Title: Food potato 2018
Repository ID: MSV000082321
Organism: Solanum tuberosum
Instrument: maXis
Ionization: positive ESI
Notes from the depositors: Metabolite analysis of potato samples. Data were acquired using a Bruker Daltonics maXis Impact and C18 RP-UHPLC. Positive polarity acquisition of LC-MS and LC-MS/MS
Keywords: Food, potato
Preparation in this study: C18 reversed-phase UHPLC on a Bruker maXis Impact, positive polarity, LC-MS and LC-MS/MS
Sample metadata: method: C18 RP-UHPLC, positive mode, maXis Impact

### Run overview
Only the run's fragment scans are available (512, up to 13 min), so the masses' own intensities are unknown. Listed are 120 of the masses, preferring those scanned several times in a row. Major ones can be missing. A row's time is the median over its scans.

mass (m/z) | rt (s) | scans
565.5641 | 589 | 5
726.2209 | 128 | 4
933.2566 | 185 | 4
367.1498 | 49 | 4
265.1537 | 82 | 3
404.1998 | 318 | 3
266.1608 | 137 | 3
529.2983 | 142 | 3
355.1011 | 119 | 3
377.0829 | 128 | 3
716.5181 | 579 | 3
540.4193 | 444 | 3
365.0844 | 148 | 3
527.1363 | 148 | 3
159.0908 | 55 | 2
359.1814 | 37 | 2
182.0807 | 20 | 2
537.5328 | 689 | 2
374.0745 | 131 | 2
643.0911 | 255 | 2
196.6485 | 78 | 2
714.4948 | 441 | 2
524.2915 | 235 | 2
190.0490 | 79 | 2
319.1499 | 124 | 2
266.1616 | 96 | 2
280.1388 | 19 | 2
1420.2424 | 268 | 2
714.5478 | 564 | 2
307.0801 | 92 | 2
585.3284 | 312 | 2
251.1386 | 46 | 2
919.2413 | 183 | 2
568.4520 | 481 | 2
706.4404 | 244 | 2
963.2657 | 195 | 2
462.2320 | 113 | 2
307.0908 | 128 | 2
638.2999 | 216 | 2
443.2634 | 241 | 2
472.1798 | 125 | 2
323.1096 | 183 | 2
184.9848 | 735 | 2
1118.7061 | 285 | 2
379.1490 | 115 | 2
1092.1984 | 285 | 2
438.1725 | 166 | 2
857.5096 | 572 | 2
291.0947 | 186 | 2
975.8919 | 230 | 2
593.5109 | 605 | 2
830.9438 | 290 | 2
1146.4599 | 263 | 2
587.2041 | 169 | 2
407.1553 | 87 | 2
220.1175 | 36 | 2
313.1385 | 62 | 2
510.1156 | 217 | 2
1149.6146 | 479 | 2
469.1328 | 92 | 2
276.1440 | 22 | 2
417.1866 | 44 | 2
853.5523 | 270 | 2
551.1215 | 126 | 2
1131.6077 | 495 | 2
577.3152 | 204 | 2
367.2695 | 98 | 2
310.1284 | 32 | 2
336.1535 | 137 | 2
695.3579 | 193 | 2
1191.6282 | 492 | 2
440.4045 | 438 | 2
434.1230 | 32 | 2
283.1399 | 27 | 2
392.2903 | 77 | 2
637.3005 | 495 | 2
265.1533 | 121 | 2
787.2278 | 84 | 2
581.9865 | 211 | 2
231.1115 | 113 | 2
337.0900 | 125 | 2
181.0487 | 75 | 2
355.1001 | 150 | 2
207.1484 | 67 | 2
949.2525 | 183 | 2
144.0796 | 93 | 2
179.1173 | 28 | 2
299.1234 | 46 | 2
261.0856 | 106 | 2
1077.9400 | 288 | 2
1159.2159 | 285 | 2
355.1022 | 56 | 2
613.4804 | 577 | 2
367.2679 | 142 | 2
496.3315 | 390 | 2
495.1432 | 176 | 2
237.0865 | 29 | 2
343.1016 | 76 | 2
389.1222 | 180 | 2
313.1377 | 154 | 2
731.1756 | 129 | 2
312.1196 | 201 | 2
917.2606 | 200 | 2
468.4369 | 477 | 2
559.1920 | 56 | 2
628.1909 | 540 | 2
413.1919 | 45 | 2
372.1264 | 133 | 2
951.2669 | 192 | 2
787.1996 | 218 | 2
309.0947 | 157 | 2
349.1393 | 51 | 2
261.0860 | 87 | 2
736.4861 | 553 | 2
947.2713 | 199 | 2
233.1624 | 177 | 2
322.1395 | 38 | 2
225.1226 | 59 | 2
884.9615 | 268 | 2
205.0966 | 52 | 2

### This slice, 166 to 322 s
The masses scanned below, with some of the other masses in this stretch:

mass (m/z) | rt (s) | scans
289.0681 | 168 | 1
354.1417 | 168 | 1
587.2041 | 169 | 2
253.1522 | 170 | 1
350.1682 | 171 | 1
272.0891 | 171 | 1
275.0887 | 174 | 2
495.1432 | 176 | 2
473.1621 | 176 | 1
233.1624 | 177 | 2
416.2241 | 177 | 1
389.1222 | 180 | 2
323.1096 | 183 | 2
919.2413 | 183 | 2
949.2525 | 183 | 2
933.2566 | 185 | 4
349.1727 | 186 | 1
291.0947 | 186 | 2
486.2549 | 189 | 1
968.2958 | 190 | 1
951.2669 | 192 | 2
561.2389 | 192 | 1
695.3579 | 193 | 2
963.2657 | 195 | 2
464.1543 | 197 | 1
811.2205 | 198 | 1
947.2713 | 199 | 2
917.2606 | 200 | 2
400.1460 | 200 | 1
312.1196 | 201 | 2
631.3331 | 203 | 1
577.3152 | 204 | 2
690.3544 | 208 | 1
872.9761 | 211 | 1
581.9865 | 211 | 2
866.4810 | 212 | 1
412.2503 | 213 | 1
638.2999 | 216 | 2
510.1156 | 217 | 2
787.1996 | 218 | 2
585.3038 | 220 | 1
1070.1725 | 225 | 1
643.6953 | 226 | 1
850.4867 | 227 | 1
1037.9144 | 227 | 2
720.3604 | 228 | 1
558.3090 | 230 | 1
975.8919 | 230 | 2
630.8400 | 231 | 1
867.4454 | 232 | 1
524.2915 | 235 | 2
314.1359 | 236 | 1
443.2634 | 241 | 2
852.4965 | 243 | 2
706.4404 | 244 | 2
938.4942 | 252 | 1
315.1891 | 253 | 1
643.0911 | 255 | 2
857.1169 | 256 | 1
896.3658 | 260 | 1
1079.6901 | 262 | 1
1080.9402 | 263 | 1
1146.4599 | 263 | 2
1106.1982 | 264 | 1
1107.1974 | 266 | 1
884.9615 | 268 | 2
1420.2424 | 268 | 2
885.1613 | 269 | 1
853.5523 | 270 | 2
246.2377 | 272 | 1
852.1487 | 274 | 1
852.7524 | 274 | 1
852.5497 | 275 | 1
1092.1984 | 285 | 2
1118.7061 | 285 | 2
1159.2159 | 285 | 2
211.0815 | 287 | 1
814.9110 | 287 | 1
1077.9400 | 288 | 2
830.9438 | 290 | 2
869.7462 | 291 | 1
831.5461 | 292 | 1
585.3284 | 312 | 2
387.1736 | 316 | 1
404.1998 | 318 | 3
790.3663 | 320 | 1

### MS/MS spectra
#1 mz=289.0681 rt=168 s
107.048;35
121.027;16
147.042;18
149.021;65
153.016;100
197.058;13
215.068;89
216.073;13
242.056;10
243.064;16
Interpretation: Ion C15H13O6+, likely [M+H]+ of C15H12O6; structure open. (p = 1.00).
Peak assignments: 243.064 = C14H11O4+ (loss of CH2O2) | 215.068 = C13H11O3+ (loss of C2H2O3) | 197.058 = C13H9O2+ (loss of C2H4O4) | 153.016 = C7H5O4+ | 149.021 = C8H5O3+ | 147.042 = C9H7O2+ | 121.027 = C7H5O2+ | 107.048 = C7H7O+
Chance of each structure for C15H12O6 [M+H]+: Dihydrokaempferol, O=C1c2c(O)cc(O)cc2OC(c2ccc(O)cc2)C1O (0.23) | 2-hydroxy-2,3-dihydrogenistein, O=C1c2c(O)cc(O)cc2OC(O)C1c1ccc(O)cc1 (0.04) | something else (0.73)

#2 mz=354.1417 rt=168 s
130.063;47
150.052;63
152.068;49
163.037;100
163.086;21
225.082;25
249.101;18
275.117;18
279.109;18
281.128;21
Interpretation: Ion C19H20N3O4+, likely [M+H]+ of C19H19N3O4; structure open. (p = 0.83).
Peak assignments: 281.128 = C17H17N2O2+ (loss of C2H3NO2) | 279.109 = C17H15N2O2+ (loss of C2H5NO2) | 275.117 = C18H15N2O+ (loss of CH5NO3) | 249.101 = C16H13N2O+ | 163.086 = C9H11N2O+ | 163.037 = C9H7O3+ | 152.068 = C8H10NO2+ | 150.052 = C8H8NO2+ | 130.063 = C9H8N+
Chance of each structure for C19H19N3O4 [M+H]+: Cc1ncc(CO)c(C2NC(C(=O)O)Cc3c2[nH]c2ccccc32)c1O (0.46) | Cc1ncc(CO)c(C=NC(Cc2c[nH]c3ccccc23)C(=O)O)c1O (0.09) | O=C(O)C1=CC(=CC=NC(Cc2c[nH]c3ccccc23)C(=O)O)CCN1 (0.03) | something else (0.42)

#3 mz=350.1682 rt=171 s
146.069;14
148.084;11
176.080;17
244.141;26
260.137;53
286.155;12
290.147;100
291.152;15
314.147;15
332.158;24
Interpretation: Ion C17H24N3O5+, likely [M+H]+ of C17H23N3O5; structure open. (p = 0.94).
Peak assignments: 332.158 = C17H22N3O4+ (loss of H2O) | 314.147 = C17H20N3O3+ (loss of 2 H2O) | 290.147 = C15H20N3O3+ (loss of C2H4O2) | 286.155 = C16H20N3O2+ (loss of CH2O2 + H2O) | 260.137 = C14H18N3O2+ (loss of C3H6O3) | 244.141 = C14H18N3O+ | 176.080 = C9H10N3O+ | 148.084 = C8H10N3+ | 146.069 = C8H8N3+

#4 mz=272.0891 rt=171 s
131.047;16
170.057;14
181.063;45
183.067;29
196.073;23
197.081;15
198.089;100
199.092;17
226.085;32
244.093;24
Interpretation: Ion C15H14NO4+, likely [M+H]+ of C15H13NO4; structure open. (p = 0.92).
Peak assignments: 244.093 = C14H14NO3+ (loss of CO) | 226.085 = C14H12NO2+ (loss of CH2O2) | 198.089 = C13H12NO+ (loss of C2H2O3) | 196.073 = C13H10NO+ (loss of C2H4O3) | 181.063 = C13H9O+ (loss of C2H5NO3) | 131.047 = C9H7O+

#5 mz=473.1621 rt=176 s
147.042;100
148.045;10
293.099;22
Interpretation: Ion C21H29O12+, likely [M+H]+ of C21H28O12; structure open. (p = 0.94).
Peak assignments: 293.099 = C15H17O6+ | 147.042 = C9H7O2+
Chance of each structure for C21H28O12 [M+H]+: CC1OC(OCC2OC(O)C(O)C(O)C2O)C(O)C(O)C1OC(=O)C=Cc1ccc(O)cc1 (in silico) (0.10) | CC1OC(OCC2OC(O)C(O)C(O)C2O)C(OC(=O)C=Cc2ccc(O)cc2)C(O)C1O (in silico) (0.05) | something else (0.85)

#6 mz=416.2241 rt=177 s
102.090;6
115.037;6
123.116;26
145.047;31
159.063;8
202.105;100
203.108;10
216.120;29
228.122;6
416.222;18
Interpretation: Ion C20H34NO8+, likely [M+H]+ of C20H33NO8; structure open. (p = 0.93).
Peak assignments: 416.222 = C20H34NO8+ precursor | 228.122 = C11H18NO4+ | 216.120 = C10H18NO4+ | 202.105 = C9H16NO4+ | 159.063 = C7H11O4+ | 145.047 = C6H9O4+ | 123.116 = C9H15+ | 115.037 = C5H7O3+ | 102.090 = C5H12NO+
Chance of each structure for C20H33NO8 [M+H]+: COC(=O)CCC(=O)OC1CC(C)(C)N(CCOC(=O)CCC(=O)O)C(C)(C)C1 (in silico) (0.21) | something else (0.79)

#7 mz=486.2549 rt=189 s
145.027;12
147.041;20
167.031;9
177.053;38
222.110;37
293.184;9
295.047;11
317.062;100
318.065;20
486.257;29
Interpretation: Ion C26H36N3O6+, likely [M+H]+ of C26H35N3O6; structure open. (p = 0.97).
Peak assignments: 486.257 = C26H36N3O6+ precursor | 293.184 = C16H25N2O3+ | 222.110 = C12H16NO3+ | 177.053 = C10H9O3+ | 145.027 = C9H5O2+
Chance of each structure for C26H35N3O6 [M+H]+: COc1cc(C=CC(=O)NCCCCNCCCNC(=O)CCc2ccc(O)c(O)c2)ccc1O (in silico) (0.17) | something else (0.83)

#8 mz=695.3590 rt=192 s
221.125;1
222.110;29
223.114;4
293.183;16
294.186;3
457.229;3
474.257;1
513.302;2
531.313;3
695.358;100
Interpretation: Ion C37H51N4O9+, likely [M+H]+ of C37H50N4O9; structure open. (p = 0.99). Likely class: Phenols.
Peak assignments: 695.358 = C37H51N4O9+ precursor | 293.183 = C16H25N2O3+ | 222.110 = C12H16NO3+
Chance of each structure for C37H50N4O9 [M+H]+: NCCCN(CCCCN(CCCNC(=O)CCc1ccc(O)c(O)c1)C(=O)CCc1ccc(O)c(O)c1)C(=O)CCc1ccc(O)c(O)c1 (0.19) | O=C(CCc1ccc(O)c(O)c1)NCCCNCCCCN(CCCNC(=O)CCc1ccc(O)c(O)c1)C(=O)CCc1ccc(O)c(O)c1 (in silico) (0.19) | something else (0.62)

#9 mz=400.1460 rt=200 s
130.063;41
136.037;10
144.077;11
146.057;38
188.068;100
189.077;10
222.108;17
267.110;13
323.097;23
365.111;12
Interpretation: Ion C20H22N3O6+, likely [M+H]+ of C20H21N3O6; structure open. (p = 0.91). Likely class: Carboxylic acids and derivatives.
Peak assignments: 365.111 = C20H17N2O5+ (loss of H2O + NH3) | 323.097 = C18H15N2O4+ (loss of C2H7NO2) | 267.110 = C16H15N2O2+ | 188.068 = C11H10NO2+ | 136.037 = C7H6NO2+ | 130.063 = C9H8N+

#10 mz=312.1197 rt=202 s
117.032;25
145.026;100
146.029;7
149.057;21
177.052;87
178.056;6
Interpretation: Ion formula C18H18NO4+; adduct and structure open. (p = 1.00).
Peak assignments: 177.052 = C10H9O3+ | 149.057 = C9H9O2+ | 145.026 = C9H5O2+ | 117.032 = C8H5O+

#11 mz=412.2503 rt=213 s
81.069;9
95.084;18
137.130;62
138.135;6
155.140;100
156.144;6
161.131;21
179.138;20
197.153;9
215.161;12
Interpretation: Ion C18H38NO9+, likely [M+NH4]+ of C18H34O9; structure open. (p = 0.98).
Peak assignments: 215.161 = C12H23O3+ | 197.153 = C12H21O2+ | 161.131 = C12H17+ | 155.140 = C10H19O+ | 137.130 = C10H17+ | 95.084 = C7H11+ | 81.069 = C6H9+
Chance of each structure for C18H34O9 [M+NH4]+: CC(CCCCCCCC(O)CC(=O)O)OC1OC(CO)C(O)C(O)C1O (in silico) (0.13) | CC(O)CCCCCCCC(CC(=O)O)OC1OC(CO)C(O)C(O)C1O (in silico) (0.05) | something else (0.82)

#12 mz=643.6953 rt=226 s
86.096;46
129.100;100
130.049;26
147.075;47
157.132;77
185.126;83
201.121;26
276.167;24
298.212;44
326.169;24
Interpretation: Small ions: 86.096 C5H12N+. Often a marker: 86.096 (leucine or isoleucine immonium); isomers are possible.

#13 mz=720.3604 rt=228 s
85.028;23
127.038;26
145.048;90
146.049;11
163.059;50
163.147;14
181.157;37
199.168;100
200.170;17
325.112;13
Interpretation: Ion C30H58NO18+, likely [M+NH4]+ of C30H54O18; structure open. (p = 0.98).
Peak assignments: 325.112 = C12H21O10+ | 199.168 = C12H23O2+ | 181.157 = C12H21O+ | 163.147 = C12H19+ | 163.059 = C6H11O5+ | 145.048 = C6H9O4+ | 127.038 = C6H7O3+ | 85.028 = C4H5O2+

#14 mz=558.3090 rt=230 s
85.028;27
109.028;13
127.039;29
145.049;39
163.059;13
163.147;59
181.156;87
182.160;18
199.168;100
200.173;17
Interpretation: Ion C24H48NO13+, likely [M+NH4]+ of C24H44O13; structure open. (p = 0.96).
Peak assignments: 199.168 = C12H23O2+ | 181.156 = C12H21O+ | 163.147 = C12H19+ | 163.059 = C6H11O5+ | 145.049 = C6H9O4+ | 127.039 = C6H7O3+ | 109.028 = C6H5O2+ | 85.028 = C4H5O2+

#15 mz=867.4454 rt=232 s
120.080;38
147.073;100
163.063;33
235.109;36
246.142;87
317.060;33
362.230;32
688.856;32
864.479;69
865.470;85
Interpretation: Small ions: 120.080 C8H10N+. Often a marker: 120.080 (phenylalanine immonium); isomers are possible.

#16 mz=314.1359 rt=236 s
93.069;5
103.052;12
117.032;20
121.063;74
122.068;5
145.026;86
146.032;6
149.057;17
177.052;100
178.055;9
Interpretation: feruloyltyramine, C18H19NO4, [M+H]+, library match (level 2). SMILES COc1cc(C=CC(=O)NCCc2ccc(O)cc2)ccc1O Isomers are not excluded. Compound class: Benzenoids > Phenols.
Peak assignments: 177.052 = C10H9O3+ feruloyl acylium | 149.057 = C9H9O2+ | 145.026 = C9H5O2+ | 121.063 = C8H9O+ | 117.032 = C8H5O+ | 103.052 = C8H7+ | 93.069 = C7H9+

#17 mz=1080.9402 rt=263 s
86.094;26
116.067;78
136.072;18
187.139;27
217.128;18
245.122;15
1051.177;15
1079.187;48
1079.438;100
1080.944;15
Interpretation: Small ions: 86.094 C5H12N+. Often a marker: 86.094 (leucine or isoleucine immonium); isomers are possible.

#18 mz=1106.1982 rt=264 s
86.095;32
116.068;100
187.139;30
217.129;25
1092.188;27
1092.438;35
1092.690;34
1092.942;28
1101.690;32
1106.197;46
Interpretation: Small ions: 86.095 C5H12N+. Often a marker: 86.095 (leucine or isoleucine immonium); isomers are possible.

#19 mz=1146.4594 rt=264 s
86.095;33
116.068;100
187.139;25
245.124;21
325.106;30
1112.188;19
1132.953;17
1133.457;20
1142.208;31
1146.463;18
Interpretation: Small ions: 86.095 C5H12N+. Often a marker: 86.095 (leucine or isoleucine immonium); isomers are possible.

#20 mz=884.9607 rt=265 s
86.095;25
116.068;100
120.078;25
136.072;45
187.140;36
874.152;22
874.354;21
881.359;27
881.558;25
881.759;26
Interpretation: Small ions: 86.095 C5H12N+. Often a marker: 86.095 (leucine or isoleucine immonium); isomers are possible.

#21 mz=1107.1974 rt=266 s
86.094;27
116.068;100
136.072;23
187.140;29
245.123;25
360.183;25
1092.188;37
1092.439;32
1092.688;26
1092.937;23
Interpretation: Small ions: 86.094 C5H12N+. Often a marker: 86.094 (leucine or isoleucine immonium); isomers are possible.

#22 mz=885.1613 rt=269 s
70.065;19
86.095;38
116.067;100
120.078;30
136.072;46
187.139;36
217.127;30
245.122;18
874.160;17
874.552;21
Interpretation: Small ions: 86.095 C5H12N+, 70.065 C4H8N+. Often a marker: 86.095 (leucine or isoleucine immonium), 70.065 (proline immonium); isomers are possible.

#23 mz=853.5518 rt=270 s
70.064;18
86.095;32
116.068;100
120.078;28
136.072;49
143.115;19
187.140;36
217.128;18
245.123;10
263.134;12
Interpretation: Small ions: 86.095 C5H12N+, 70.064 C4H8N+. Often a marker: 86.095 (leucine or isoleucine immonium), 70.064 (proline immonium); isomers are possible.

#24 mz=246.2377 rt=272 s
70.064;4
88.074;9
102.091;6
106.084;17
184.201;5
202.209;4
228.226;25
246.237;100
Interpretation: Mass differences fit H2O to 228.226.

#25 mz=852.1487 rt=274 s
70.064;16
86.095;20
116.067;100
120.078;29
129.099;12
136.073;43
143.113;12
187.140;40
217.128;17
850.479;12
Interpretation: Small ions: 86.095 C5H12N+, 70.064 C4H8N+. Often a marker: 86.095 (leucine or isoleucine immonium), 70.064 (proline immonium); isomers are possible.

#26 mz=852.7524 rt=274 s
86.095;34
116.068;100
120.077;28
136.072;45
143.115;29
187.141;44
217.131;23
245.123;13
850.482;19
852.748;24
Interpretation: Small ions: 116.068 C5H10NO2+, 86.095 C5H12N+. Often a marker: 86.095 (leucine or isoleucine immonium); isomers are possible.

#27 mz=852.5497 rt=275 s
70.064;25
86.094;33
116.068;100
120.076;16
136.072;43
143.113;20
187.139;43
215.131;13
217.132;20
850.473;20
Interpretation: Small ions: 70.064 C4H8N+. Often a marker: 70.064 (proline immonium); isomers are possible.

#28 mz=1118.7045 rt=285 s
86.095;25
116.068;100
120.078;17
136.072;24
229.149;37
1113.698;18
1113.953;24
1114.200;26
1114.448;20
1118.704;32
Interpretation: Small ions: 86.095 C5H12N+. Often a marker: 86.095 (leucine or isoleucine immonium); isomers are possible.

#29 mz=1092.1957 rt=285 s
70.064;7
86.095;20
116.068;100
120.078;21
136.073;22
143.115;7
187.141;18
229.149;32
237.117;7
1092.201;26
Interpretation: Small ions: 86.095 C5H12N+, 70.064 C4H8N+. Often a marker: 86.095 (leucine or isoleucine immonium); isomers are possible.

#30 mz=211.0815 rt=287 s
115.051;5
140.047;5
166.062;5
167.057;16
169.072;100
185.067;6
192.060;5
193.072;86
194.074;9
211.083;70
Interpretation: Formula only (level 4): C8H10N4O3, [M+H]+.
Peak assignments: 211.083 = C8H11N4O3+ precursor | 193.072 = C8H9N4O2+ (loss of H2O) | 185.067 = C6H9N4O3+ (loss of C2H2) | 166.062 = C7H8N3O2+ (loss of CH3NO) | 115.051 = C4H7N2O2+ (loss of C4H4N2O)

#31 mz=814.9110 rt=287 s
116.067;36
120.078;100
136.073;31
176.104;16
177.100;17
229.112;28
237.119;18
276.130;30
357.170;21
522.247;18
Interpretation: Unassigned.

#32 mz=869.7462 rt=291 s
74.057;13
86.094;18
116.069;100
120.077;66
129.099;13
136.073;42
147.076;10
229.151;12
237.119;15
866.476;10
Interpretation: Small ions: 116.069 C5H10NO2+, 86.094 C5H12N+. Often a marker: 86.094 (leucine or isoleucine immonium); isomers are possible.

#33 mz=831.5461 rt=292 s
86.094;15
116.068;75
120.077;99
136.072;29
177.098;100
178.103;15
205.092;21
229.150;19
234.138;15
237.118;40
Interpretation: Small ions: 116.068 C5H10NO2+, 86.094 C5H12N+.

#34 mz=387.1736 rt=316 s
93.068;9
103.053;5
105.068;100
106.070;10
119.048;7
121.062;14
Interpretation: Tentatively Cc1ccc(C2OC3COC(c4ccc(C)cc4)OC3C(C(O)CO)O2)cc1 (C22H26O6, [M+H]+). (p = 0.65).
Peak assignments: 121.062 = C8H9O+ | 119.048 = C8H7O+ | 105.068 = C8H9+ | 103.053 = C8H7+ | 93.068 = C7H9+
Chance of each structure for C22H26O6 [M+H]+: Cc1ccc(C2OC3COC(c4ccc(C)cc4)OC3C(C(O)CO)O2)cc1 (0.65) | Cc1ccccc1C1OC2COC(c3ccccc3C)OC2C(C(O)CO)O1 (0.03) | something else (0.32)

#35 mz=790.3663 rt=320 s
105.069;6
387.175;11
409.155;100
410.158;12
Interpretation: Tentative composition C44H56NO12+. Another ion of the same compound would help confirm this. (p = 0.70).
Peak assignments: 409.155 = C31H21O+ | 105.069 = C8H9+

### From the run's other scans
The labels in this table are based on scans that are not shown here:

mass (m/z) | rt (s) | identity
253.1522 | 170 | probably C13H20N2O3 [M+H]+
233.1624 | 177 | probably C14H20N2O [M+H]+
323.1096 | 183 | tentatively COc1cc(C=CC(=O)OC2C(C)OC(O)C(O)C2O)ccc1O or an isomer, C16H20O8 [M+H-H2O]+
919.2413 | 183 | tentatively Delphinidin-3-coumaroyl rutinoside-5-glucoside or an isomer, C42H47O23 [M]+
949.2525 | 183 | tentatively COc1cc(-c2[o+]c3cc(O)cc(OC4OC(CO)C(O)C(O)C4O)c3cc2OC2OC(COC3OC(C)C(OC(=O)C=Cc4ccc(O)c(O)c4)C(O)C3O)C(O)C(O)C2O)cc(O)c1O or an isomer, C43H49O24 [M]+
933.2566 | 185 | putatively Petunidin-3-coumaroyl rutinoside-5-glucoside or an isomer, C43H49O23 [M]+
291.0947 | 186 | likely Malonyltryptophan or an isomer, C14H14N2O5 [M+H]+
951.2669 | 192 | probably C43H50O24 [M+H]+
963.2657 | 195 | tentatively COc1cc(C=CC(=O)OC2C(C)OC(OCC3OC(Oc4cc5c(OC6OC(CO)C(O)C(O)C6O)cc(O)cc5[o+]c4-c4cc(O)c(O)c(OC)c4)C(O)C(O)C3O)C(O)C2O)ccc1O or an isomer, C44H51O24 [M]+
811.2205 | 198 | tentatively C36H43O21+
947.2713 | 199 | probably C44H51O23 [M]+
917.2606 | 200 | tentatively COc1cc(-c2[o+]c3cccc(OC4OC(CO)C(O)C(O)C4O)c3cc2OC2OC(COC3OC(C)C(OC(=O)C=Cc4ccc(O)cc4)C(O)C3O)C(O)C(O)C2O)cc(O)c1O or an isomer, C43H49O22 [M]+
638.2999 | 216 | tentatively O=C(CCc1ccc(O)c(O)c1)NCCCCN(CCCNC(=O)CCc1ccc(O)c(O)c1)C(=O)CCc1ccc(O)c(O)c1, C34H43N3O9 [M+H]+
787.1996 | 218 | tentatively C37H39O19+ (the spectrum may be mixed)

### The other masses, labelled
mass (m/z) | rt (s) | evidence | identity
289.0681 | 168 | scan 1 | probably C15H12O6 [M+H]+
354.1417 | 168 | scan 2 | probably C19H19N3O4 [M+H]+
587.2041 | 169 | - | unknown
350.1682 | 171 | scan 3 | probably C17H23N3O5 [M+H]+
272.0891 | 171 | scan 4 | probably C15H13NO4 [M+H]+
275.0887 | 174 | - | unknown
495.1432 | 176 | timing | probably [M+Na]+ of the molecule that gives 473.1621 (C21H28O12)
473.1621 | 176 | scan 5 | probably C21H28O12 [M+H]+
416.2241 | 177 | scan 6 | probably C20H33NO8 [M+H]+
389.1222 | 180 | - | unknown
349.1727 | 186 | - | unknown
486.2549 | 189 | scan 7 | probably C26H35N3O6 [M+H]+
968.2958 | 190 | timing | probably [M+NH4]+ of the molecule that gives 951.2669 (C43H50O24)
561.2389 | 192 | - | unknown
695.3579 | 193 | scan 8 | probably C37H50N4O9 [M+H]+
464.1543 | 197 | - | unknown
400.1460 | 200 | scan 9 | probably C20H21N3O6 [M+H]+
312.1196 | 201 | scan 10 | C18H18NO4+
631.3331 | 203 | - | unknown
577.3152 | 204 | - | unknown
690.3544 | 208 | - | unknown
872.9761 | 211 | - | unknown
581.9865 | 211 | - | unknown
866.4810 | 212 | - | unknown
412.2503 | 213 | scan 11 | probably C18H34O9 [M+NH4]+
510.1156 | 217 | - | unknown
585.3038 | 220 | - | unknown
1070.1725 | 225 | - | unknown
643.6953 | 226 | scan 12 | unknown
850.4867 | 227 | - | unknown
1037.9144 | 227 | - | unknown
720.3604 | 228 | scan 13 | probably C30H54O18 [M+NH4]+
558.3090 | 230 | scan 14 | probably C24H44O13 [M+NH4]+
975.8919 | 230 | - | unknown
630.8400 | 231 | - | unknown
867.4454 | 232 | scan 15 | unknown
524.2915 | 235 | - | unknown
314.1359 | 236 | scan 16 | putatively feruloyltyramine, C18H19NO4 [M+H]+
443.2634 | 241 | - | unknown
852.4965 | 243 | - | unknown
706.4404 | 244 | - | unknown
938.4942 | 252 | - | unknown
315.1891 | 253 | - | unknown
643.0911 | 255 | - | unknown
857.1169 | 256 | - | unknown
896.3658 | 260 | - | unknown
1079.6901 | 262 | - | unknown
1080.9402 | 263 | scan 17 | unknown
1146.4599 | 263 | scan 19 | unknown
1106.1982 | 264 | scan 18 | unknown
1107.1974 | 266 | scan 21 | unknown
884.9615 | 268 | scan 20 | unknown
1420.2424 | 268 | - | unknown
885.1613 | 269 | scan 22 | unknown
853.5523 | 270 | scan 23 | unknown
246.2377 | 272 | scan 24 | unknown
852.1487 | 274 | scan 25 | unknown
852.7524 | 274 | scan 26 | unknown
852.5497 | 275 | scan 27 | unknown
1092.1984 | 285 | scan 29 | unknown
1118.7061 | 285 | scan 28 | unknown
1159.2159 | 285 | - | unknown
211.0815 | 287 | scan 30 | probably C8H10N4O3 [M+H]+
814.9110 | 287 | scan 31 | unknown
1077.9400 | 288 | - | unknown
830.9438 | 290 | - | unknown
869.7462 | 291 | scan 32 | unknown
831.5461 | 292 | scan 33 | unknown
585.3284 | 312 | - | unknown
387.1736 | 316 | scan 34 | tentatively Cc1ccc(C2OC3COC(c4ccc(C)cc4)OC3C(C(O)CO)O2)cc1, C22H26O6 [M+H]+
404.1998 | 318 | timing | probably [M+NH4]+ of the molecule that gives 387.1736 (C22H26O6)
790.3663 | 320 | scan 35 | tentatively C44H56NO12+

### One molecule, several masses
- At 176 s, 2 masses probably come from one molecule, C21H28O12: 473.1621 [M+H]+ and 495.1432 [M+Na]+.
- At 192 s, 2 masses probably come from one molecule, C43H50O24: 951.2669 [M+H]+ and 968.2958 [M+NH4]+.
- At 316 s, 2 masses probably come from one molecule, tentatively Cc1ccc(C2OC3COC(c4ccc(C)cc4)OC3C(C(O)CO)O2)cc1 (C22H26O6): 387.1736 [M+H]+ and 404.1998 [M+NH4]+.